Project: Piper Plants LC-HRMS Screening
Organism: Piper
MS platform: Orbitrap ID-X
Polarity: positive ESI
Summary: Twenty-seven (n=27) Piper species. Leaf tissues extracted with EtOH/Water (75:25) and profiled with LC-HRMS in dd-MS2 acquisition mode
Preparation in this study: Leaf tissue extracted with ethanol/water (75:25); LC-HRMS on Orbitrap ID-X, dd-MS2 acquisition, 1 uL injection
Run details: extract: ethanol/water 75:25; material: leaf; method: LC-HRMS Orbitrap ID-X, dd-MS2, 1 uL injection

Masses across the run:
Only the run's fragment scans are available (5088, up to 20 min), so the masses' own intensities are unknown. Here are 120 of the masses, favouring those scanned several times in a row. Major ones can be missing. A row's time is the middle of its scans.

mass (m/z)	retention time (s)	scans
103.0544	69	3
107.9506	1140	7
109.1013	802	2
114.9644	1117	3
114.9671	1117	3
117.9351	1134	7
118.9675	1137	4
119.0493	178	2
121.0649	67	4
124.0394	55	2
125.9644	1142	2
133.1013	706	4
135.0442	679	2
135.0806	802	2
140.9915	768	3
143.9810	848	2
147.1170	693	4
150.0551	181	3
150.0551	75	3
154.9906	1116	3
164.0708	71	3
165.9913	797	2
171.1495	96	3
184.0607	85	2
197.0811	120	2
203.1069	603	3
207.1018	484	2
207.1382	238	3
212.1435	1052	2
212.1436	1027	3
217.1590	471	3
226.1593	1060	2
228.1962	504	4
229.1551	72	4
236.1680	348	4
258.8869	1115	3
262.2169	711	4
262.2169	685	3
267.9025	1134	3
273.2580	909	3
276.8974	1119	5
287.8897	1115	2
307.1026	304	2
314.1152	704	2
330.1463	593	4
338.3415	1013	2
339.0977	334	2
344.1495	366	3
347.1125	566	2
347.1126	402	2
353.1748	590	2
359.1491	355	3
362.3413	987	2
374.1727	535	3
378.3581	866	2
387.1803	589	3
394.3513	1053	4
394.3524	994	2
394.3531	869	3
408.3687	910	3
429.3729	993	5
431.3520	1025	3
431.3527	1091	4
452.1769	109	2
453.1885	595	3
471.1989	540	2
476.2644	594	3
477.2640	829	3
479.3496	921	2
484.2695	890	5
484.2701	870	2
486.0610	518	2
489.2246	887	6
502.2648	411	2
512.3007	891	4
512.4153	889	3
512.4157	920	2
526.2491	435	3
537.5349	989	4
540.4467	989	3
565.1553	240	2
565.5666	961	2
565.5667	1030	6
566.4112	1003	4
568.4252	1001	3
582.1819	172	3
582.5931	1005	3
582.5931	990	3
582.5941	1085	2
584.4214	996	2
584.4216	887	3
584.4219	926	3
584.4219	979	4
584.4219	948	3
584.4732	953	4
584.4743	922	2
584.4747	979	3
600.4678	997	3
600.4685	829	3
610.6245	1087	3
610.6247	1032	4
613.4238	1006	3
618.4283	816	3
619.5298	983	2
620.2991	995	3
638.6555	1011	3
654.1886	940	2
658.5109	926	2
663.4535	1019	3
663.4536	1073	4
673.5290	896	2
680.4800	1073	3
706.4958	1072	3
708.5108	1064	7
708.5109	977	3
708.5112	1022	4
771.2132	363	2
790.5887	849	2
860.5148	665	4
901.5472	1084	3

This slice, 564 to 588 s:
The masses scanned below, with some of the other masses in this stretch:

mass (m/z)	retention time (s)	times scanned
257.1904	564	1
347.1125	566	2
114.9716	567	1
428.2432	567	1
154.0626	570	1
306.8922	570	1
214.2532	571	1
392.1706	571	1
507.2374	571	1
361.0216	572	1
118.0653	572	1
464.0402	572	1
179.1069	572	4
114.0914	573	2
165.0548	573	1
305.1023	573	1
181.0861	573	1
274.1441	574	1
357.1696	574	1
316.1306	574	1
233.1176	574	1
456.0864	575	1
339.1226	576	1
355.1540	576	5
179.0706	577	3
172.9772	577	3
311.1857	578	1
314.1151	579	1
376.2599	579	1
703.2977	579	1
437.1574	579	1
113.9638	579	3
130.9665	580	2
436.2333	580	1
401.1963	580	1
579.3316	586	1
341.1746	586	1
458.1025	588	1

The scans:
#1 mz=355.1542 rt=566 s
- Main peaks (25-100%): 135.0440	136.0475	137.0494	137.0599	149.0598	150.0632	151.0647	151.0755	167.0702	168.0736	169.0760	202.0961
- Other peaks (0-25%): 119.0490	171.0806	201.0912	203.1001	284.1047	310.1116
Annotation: The ion is C21H23O5+. Estimated probability 0.95.
Peak assignments: 119.0490 C8H7O+; 135.0440 C8H7O2+; 137.0599 C8H9O2+; 149.0598 C9H9O2+; 151.0755 C9H11O2+; 167.0702 C9H11O3+; 171.0806 C12H11O+; 201.0912 C13H13O2+; 284.1047 C17H16O4+•

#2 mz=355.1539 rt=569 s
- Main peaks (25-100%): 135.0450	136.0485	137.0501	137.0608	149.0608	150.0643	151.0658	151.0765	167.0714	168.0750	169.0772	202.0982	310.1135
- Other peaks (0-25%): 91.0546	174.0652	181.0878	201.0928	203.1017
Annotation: The ion is C21H23O5+. This scan alone may not settle the call.

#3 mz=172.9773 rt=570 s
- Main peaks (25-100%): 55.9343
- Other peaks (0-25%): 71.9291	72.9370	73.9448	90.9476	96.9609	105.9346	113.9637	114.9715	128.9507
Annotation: Reads as inorganic or metal-containing ion. Estimated probability 0.80.

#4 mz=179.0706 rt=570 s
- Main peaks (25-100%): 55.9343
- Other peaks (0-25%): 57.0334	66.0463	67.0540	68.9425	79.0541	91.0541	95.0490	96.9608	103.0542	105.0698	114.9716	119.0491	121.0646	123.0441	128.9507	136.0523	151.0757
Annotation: The ion is C10H11O3+. This scan alone may not settle the call. Much of the strong signal is not assigned to this ion.

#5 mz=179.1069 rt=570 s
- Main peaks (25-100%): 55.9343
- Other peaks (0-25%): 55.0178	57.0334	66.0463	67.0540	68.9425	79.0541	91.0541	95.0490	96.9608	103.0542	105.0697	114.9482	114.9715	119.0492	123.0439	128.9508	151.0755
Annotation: Best ion formula, uncertain: C11H15O2+. Much of the strong signal is not assigned to this ion.

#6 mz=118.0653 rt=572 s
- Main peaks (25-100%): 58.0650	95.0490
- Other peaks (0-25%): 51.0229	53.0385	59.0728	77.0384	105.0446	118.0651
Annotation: Best ion formula, uncertain: C8H8N+. Much of the strong signal is not assigned to this ion.

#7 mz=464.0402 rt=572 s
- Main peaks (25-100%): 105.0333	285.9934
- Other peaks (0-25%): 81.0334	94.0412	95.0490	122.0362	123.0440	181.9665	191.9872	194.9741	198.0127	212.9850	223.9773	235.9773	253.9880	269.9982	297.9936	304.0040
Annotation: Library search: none. Candidate ion formulas, none certain: C18H14N3O10S+ 0.24. By mass alone: 123.0440 C7H7O2+, 95.0490 C6H7O+, 81.0334 C5H5O+.

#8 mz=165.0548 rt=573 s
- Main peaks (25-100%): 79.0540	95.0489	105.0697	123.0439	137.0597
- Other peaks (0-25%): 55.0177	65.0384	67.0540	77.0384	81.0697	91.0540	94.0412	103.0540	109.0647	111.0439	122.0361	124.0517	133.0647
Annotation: The ion is C9H9O3+. Estimated probability 1.00.
Peak assignments: 55.0177 C3H3O+; 65.0384 C5H5+; 67.0540 C5H7+; 77.0384 C6H5+; 79.0540 C6H7+; 91.0540 C7H7+; 95.0489 C6H7O+; 103.0540 C8H7+; 123.0439 C7H7O2+; 137.0597 C8H9O2+

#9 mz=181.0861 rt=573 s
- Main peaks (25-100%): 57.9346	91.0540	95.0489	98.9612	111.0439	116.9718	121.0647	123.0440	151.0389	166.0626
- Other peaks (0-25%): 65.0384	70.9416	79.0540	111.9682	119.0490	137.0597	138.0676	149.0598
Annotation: The ion is C10H13O3+. Estimated probability 0.99.
Peak assignments: 65.0384 C5H5+; 79.0540 C6H7+; 91.0540 C7H7+; 95.0489 C6H7O+; 111.0439 C6H7O2+; 119.0490 C8H7O+; 121.0647 C8H9O+; 123.0440 C7H7O2+; 137.0597 C8H9O2+; 138.0676 C8H10O2+•; 149.0598 C9H9O2+; 151.0389 C8H7O3+; 166.0626 C9H10O3+•

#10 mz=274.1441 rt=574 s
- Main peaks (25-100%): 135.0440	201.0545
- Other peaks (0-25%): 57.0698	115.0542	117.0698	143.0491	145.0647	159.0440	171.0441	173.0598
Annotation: Neutral formula C16H19NO3 ([M+H]+); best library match Piperlonguminine, SMILES CC(C)CNC(=O)C=CC=Cc1ccc2c(c1)OCO2. Compound class: Organoheterocyclic compounds > Benzodioxoles.
Peak assignments: 57.0698 C4H9+; 115.0542 C9H7+; 117.0698 C9H9+; 135.0440 C8H7O2+; 143.0491 C10H7O+; 145.0647 C10H9O+; 159.0440 C10H7O2+; 171.0441 C11H7O2+; 173.0598 C11H9O2+; 201.0545 C12H9O3+

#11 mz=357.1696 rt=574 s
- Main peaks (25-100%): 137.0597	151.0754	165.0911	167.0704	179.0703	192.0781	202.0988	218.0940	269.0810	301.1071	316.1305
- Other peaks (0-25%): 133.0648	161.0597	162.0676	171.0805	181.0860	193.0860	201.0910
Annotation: The ion is C21H25O5+. Estimated probability 1.00.
Peak assignments: 133.0648 C9H9O+; 137.0597 C8H9O2+; 151.0754 C9H11O2+; 161.0597 C10H9O2+; 162.0676 C10H10O2+•; 165.0911 C10H13O2+; 167.0704 C9H11O3+; 171.0805 C12H11O+; 179.0703 C10H11O3+; 181.0860 C10H13O3+; 192.0781 C11H12O3+•; 193.0860 C11H13O3+; 201.0910 C13H13O2+; 202.0988 C13H14O2+•; 218.0940 C13H14O3+•; 269.0810 C16H13O4+; 301.1071 C17H17O5+; 316.1305 C18H20O5+•

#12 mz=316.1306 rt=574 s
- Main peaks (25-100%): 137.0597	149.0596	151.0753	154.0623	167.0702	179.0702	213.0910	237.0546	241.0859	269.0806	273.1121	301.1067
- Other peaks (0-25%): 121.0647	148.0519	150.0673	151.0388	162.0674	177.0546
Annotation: Probably not a sample metabolite as such: calcium adduct ion, CaC12H24N2O5+. Estimated probability 0.59.

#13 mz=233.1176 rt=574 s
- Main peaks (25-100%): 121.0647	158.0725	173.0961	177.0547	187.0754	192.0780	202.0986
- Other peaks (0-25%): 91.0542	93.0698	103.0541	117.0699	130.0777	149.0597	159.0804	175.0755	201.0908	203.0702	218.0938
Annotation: The ion is C14H17O3+. Estimated probability 1.00.
Peak assignments: 91.0542 C7H7+; 93.0698 C7H9+; 103.0541 C8H7+; 117.0699 C9H9+; 121.0647 C8H9O+; 149.0597 C9H9O2+; 158.0725 C11H10O+•; 159.0804 C11H11O+; 173.0961 C12H13O+; 175.0755 C11H11O2+; 177.0547 C10H9O3+; 187.0754 C12H11O2+; 192.0780 C11H12O3+•; 201.0908 C13H13O2+; 202.0986 C13H14O2+•; 203.0702 C12H11O3+

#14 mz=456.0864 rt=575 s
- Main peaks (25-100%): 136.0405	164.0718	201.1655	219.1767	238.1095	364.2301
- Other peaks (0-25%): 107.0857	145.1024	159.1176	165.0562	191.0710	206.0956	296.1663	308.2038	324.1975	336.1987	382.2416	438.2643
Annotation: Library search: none. Formula: undetermined. By mass alone: 107.0857 C8H11+.

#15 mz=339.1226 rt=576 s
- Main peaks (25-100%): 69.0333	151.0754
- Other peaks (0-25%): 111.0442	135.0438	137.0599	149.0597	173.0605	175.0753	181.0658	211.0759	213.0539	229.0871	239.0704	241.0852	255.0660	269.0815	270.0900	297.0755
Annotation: C20H19O5+; most likely C20H18O5 as [M+H]+. No structure assigned. Estimated probability 0.75.
Peak assignments: 69.0333 C4H5O+; 111.0442 C6H7O2+; 135.0438 C8H7O2+; 137.0599 C8H9O2+; 149.0597 C9H9O2+; 151.0754 C9H11O2+; 173.0605 C11H9O2+; 175.0753 C11H11O2+; 211.0759 C14H11O2+; 213.0539 C13H9O3+; 239.0704 C15H11O3+; 241.0852 C15H13O3+; 255.0660 C15H11O4+; 269.0815 C16H13O4+; 297.0755 C17H13O5+

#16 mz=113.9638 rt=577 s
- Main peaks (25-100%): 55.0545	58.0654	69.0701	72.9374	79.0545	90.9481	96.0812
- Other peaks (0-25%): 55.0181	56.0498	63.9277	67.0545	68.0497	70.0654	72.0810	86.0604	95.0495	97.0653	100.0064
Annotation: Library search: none. Formula: undetermined.

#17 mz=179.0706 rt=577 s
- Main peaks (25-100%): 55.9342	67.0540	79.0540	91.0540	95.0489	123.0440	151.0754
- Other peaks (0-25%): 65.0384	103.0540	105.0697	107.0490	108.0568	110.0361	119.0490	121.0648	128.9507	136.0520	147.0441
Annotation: The ion is C10H11O3+. Estimated probability 1.00.
Peak assignments: 65.0384 C5H5+; 67.0540 C5H7+; 79.0540 C6H7+; 91.0540 C7H7+; 95.0489 C6H7O+; 103.0540 C8H7+; 105.0697 C8H9+; 107.0490 C7H7O+; 108.0568 C7H8O+•; 110.0361 C6H6O2+•; 119.0490 C8H7O+; 121.0648 C8H9O+; 123.0440 C7H7O2+; 136.0520 C8H8O2+•; 147.0441 C9H7O2+; 151.0754 C9H11O2+

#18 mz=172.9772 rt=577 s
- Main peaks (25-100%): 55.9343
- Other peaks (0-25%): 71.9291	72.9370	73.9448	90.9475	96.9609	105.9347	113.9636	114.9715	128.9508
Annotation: Reads as inorganic or metal-containing ion. Estimated probability 0.80.

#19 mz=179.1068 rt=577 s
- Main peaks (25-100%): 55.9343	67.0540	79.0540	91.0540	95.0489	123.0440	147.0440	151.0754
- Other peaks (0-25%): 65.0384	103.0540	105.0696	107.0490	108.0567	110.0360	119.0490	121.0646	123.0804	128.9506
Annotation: C11H15O2+; most likely C11H14O2 as [M+H]+. No structure assigned. Estimated probability 0.73.
Candidates for C11H14O2 [M+H]+, with the chance of each: 21% Methyl isoeugenol, CC=Cc1ccc(OC)c(OC)c1; 79% none of these
Peak assignments: 65.0384 C5H5+; 67.0540 C5H7+; 79.0540 C6H7+; 91.0540 C7H7+; 95.0489 C6H7O+; 103.0540 C8H7+; 105.0696 C8H9+; 107.0490 C7H7O+; 108.0567 C7H8O+•; 110.0360 C6H6O2+•; 119.0490 C8H7O+; 121.0646 C8H9O+; 123.0440 C7H7O2+; 123.0804 C8H11O+; 151.0754 C9H11O2+

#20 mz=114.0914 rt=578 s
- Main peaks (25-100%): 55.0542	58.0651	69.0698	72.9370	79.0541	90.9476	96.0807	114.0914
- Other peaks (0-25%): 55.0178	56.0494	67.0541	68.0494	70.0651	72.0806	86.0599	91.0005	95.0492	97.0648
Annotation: C6H12NO+; most likely C6H11NO as [M+H]+. No structure assigned. Estimated probability 0.79.
Candidates, with the chance of each: 12% Caprolactam, OC1=NCCCCC1 as [M+H]+; 4% Aminocaproic acid, NCCCCCC(=O)O as [M+H-H2O]+; 4% Leucine, CC(C)CC(N)C(=O)O as [M+H-H2O]+; 3% 3-iminohexan-2-one, CCCC(=N)C(C)=O as [M+H]+; 77% none of these
Peak assignments: 55.0178 C3H3O+; 55.0542 C4H7+; 56.0494 C3H6N+; 58.0651 C3H8N+; 67.0541 C5H7+; 68.0494 C4H6N+; 69.0698 C5H9+; 70.0651 C4H8N+; 72.0806 C4H10N+; 79.0541 C6H7+; 86.0599 C4H8NO+; 96.0807 C6H10N+; 97.0648 C6H9O+; 114.0914 C6H12NO+ precursor

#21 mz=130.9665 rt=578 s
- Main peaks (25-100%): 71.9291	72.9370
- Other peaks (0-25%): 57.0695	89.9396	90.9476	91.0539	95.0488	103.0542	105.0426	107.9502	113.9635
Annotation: Reads as inorganic or metal-containing ion. Estimated probability 0.80.

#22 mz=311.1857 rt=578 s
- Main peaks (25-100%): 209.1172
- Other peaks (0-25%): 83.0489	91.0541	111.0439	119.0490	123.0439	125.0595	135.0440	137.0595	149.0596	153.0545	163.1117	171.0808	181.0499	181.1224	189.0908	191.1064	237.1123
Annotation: C17H27O5+; most likely C17H26O5 as [M+H]+. No structure assigned. Estimated probability 0.86.
Peak assignments: 111.0439 C6H7O2+; 119.0490 C8H7O+; 123.0439 C7H7O2+; 125.0595 C7H9O2+; 135.0440 C8H7O2+; 137.0595 C8H9O2+; 149.0596 C9H9O2+; 153.0545 C8H9O3+; 181.1224 C11H17O2+; 191.1064 C12H15O2+; 209.1172 C12H17O3+; 237.1123 C13H17O4+

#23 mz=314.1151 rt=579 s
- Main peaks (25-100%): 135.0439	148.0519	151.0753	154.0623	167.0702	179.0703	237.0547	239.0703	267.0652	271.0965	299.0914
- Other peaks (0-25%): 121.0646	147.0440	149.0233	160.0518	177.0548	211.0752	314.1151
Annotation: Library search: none. Candidate ion formulas, none certain: C14H21NO5P+ 0.63. The first would be C14H20NO5P as [M+H]+. Assuming C14H21NO5P+: assigned product ions: 211.0752 C14H11O2+, 154.0623 C4H13NO3P+, 151.0753 C9H11O2+, 147.0440 C9H7O2+, 135.0439 C8H7O2+, 121.0646 C8H9O+.

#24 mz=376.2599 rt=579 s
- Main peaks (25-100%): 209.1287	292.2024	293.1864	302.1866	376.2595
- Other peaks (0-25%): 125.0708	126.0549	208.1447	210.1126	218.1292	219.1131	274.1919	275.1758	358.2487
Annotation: Tentatively CC(C)(C)C(=O)Nc1cc(NC(=O)C(C)(C)C)cc(NC(=O)C(C)(C)C)c1 (C21H33N3O3, [M+H]+). Estimated probability 0.70. Likely class: Benzene and substituted derivatives.
Candidates for C21H33N3O3 [M+H]+, with the chance of each: 70% CC(C)(C)C(=O)Nc1cc(NC(=O)C(C)(C)C)cc(NC(=O)C(C)(C)C)c1; 30% none of these
Peak assignments: 126.0549 C6H8NO2+; 208.1447 C11H18N3O+; 209.1287 C11H17N2O2+; 210.1126 C11H16NO3+; 218.1292 C12H16N3O+; 219.1131 C12H15N2O2+; 275.1758 C16H23N2O2+; 292.2024 C16H26N3O2+; 293.1864 C16H25N2O3+; 302.1866 C17H24N3O2+; 358.2487 C21H32N3O2+; 376.2595 C21H34N3O3+ precursor

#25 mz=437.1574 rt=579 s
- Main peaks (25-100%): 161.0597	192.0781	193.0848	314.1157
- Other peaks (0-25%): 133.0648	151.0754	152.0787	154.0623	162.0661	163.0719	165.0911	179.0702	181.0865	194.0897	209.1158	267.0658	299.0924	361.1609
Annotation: Best ion formula, uncertain: C23H26NaO7+. This ion alone may not settle the call.

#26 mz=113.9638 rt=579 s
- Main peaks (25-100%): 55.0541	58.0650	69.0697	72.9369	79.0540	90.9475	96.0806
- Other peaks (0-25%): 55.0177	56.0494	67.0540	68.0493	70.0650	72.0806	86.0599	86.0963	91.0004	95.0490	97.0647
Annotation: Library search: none. Formula: undetermined.

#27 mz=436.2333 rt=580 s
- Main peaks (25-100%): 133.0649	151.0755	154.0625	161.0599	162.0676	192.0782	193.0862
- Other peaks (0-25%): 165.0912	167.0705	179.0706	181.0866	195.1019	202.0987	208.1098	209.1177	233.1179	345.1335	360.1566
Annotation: [M+NH4]+ of C23H30O7; a weak lead is C=CCc1cc(OC)c(OC(C)C(O)c2cc(OC)c(OC)c(OC)c2)c(OC)c1 or something close to it. Estimated probability 0.51.
Peak assignments: 133.0649 C9H9O+; 151.0755 C9H11O2+; 154.0625 C8H10O3+•; 161.0599 C10H9O2+; 162.0676 C10H10O2+•; 165.0912 C10H13O2+; 167.0705 C9H11O3+; 179.0706 C10H11O3+; 181.0866 C10H13O3+; 192.0782 C11H12O3+•; 193.0862 C11H13O3+; 195.1019 C11H15O3+; 202.0987 C13H14O2+•; 208.1098 C12H16O3+•; 209.1177 C12H17O3+; 233.1179 C14H17O3+; 360.1566 C20H24O6+•

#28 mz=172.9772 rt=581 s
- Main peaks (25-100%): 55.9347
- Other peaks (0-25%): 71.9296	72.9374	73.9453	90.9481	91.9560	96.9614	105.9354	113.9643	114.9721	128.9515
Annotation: Reads as inorganic or metal-containing ion. Estimated probability 0.80.

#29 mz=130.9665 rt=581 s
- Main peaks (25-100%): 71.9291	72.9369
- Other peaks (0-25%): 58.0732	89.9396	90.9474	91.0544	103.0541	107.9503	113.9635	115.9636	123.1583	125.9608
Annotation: Reads as inorganic or metal-containing ion. Estimated probability 0.80.

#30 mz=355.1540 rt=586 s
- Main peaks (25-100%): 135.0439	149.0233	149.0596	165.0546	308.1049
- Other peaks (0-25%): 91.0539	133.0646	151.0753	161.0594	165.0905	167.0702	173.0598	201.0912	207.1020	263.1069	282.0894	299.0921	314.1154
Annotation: The ion is C21H23O5+. Estimated probability 1.00.
Peak assignments: 91.0539 C7H7+; 133.0646 C9H9O+; 135.0439 C8H7O2+; 149.0233 C8H5O3+; 149.0596 C9H9O2+; 151.0753 C9H11O2+; 161.0594 C10H9O2+; 165.0546 C9H9O3+; 165.0905 C10H13O2+; 167.0702 C9H11O3+; 173.0598 C11H9O2+; 201.0912 C13H13O2+; 207.1020 C12H15O3+; 263.1069 C18H15O2+; 282.0894 C17H14O4+•; 299.0921 C17H15O5+; 308.1049 C19H16O4+•; 314.1154 C18H18O5+•

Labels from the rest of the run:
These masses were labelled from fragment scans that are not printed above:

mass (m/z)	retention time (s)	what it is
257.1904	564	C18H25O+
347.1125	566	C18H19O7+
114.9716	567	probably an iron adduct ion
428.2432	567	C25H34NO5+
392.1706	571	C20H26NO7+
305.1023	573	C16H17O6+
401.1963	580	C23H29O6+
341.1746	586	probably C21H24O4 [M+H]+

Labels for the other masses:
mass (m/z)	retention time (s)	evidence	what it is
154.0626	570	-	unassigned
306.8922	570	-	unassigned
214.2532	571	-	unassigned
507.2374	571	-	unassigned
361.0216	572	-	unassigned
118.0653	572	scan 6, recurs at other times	tentatively C8H8N+ (the spectrum may be mixed) (perhaps background, or a peak's tail)
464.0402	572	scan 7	unassigned
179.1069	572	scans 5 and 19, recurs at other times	probably C11H14O2 [M+H]+ (perhaps background, or a peak's tail)
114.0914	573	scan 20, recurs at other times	probably C6H11NO [M+H]+ (perhaps background, or a peak's tail)
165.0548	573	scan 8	C9H9O3+
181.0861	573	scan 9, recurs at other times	C10H13O3+ (perhaps background, or a peak's tail)
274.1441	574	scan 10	putatively Piperlonguminine, C16H19NO3 [M+H]+
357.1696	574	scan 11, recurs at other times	C21H25O5+ (perhaps background, or a peak's tail)
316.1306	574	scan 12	probably a calcium adduct ion
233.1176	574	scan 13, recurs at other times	C14H17O3+ (perhaps background, or a peak's tail)
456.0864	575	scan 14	unassigned
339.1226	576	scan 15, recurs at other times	probably C20H18O5 [M+H]+ (perhaps background, or a peak's tail)
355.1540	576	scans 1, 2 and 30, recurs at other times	C21H23O5+ (perhaps background, or a peak's tail)
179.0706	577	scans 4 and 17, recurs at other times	probably C10H11O3+ (the spectrum may be mixed) (perhaps background, or a peak's tail)
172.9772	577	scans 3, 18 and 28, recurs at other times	probably an inorganic or metal-containing ion (perhaps background, or a peak's tail)
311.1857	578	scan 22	probably C17H26O5 [M+H]+
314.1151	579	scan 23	unassigned
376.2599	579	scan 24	tentatively CC(C)(C)C(=O)Nc1cc(NC(=O)C(C)(C)C)cc(NC(=O)C(C)(C)C)c1, C21H33N3O3 [M+H]+, usually a lab contaminant
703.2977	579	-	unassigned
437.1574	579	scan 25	tentatively C23H26NaO7+
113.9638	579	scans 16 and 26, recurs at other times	unassigned (perhaps background, or a peak's tail)
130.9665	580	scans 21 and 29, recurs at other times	probably an inorganic or metal-containing ion (perhaps background, or a peak's tail)
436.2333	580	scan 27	tentatively C=CCc1cc(OC)c(OC(C)C(O)c2cc(OC)c(OC)c(OC)c2)c(OC)c1 or an isomer, C23H30O7 [M+NH4]+
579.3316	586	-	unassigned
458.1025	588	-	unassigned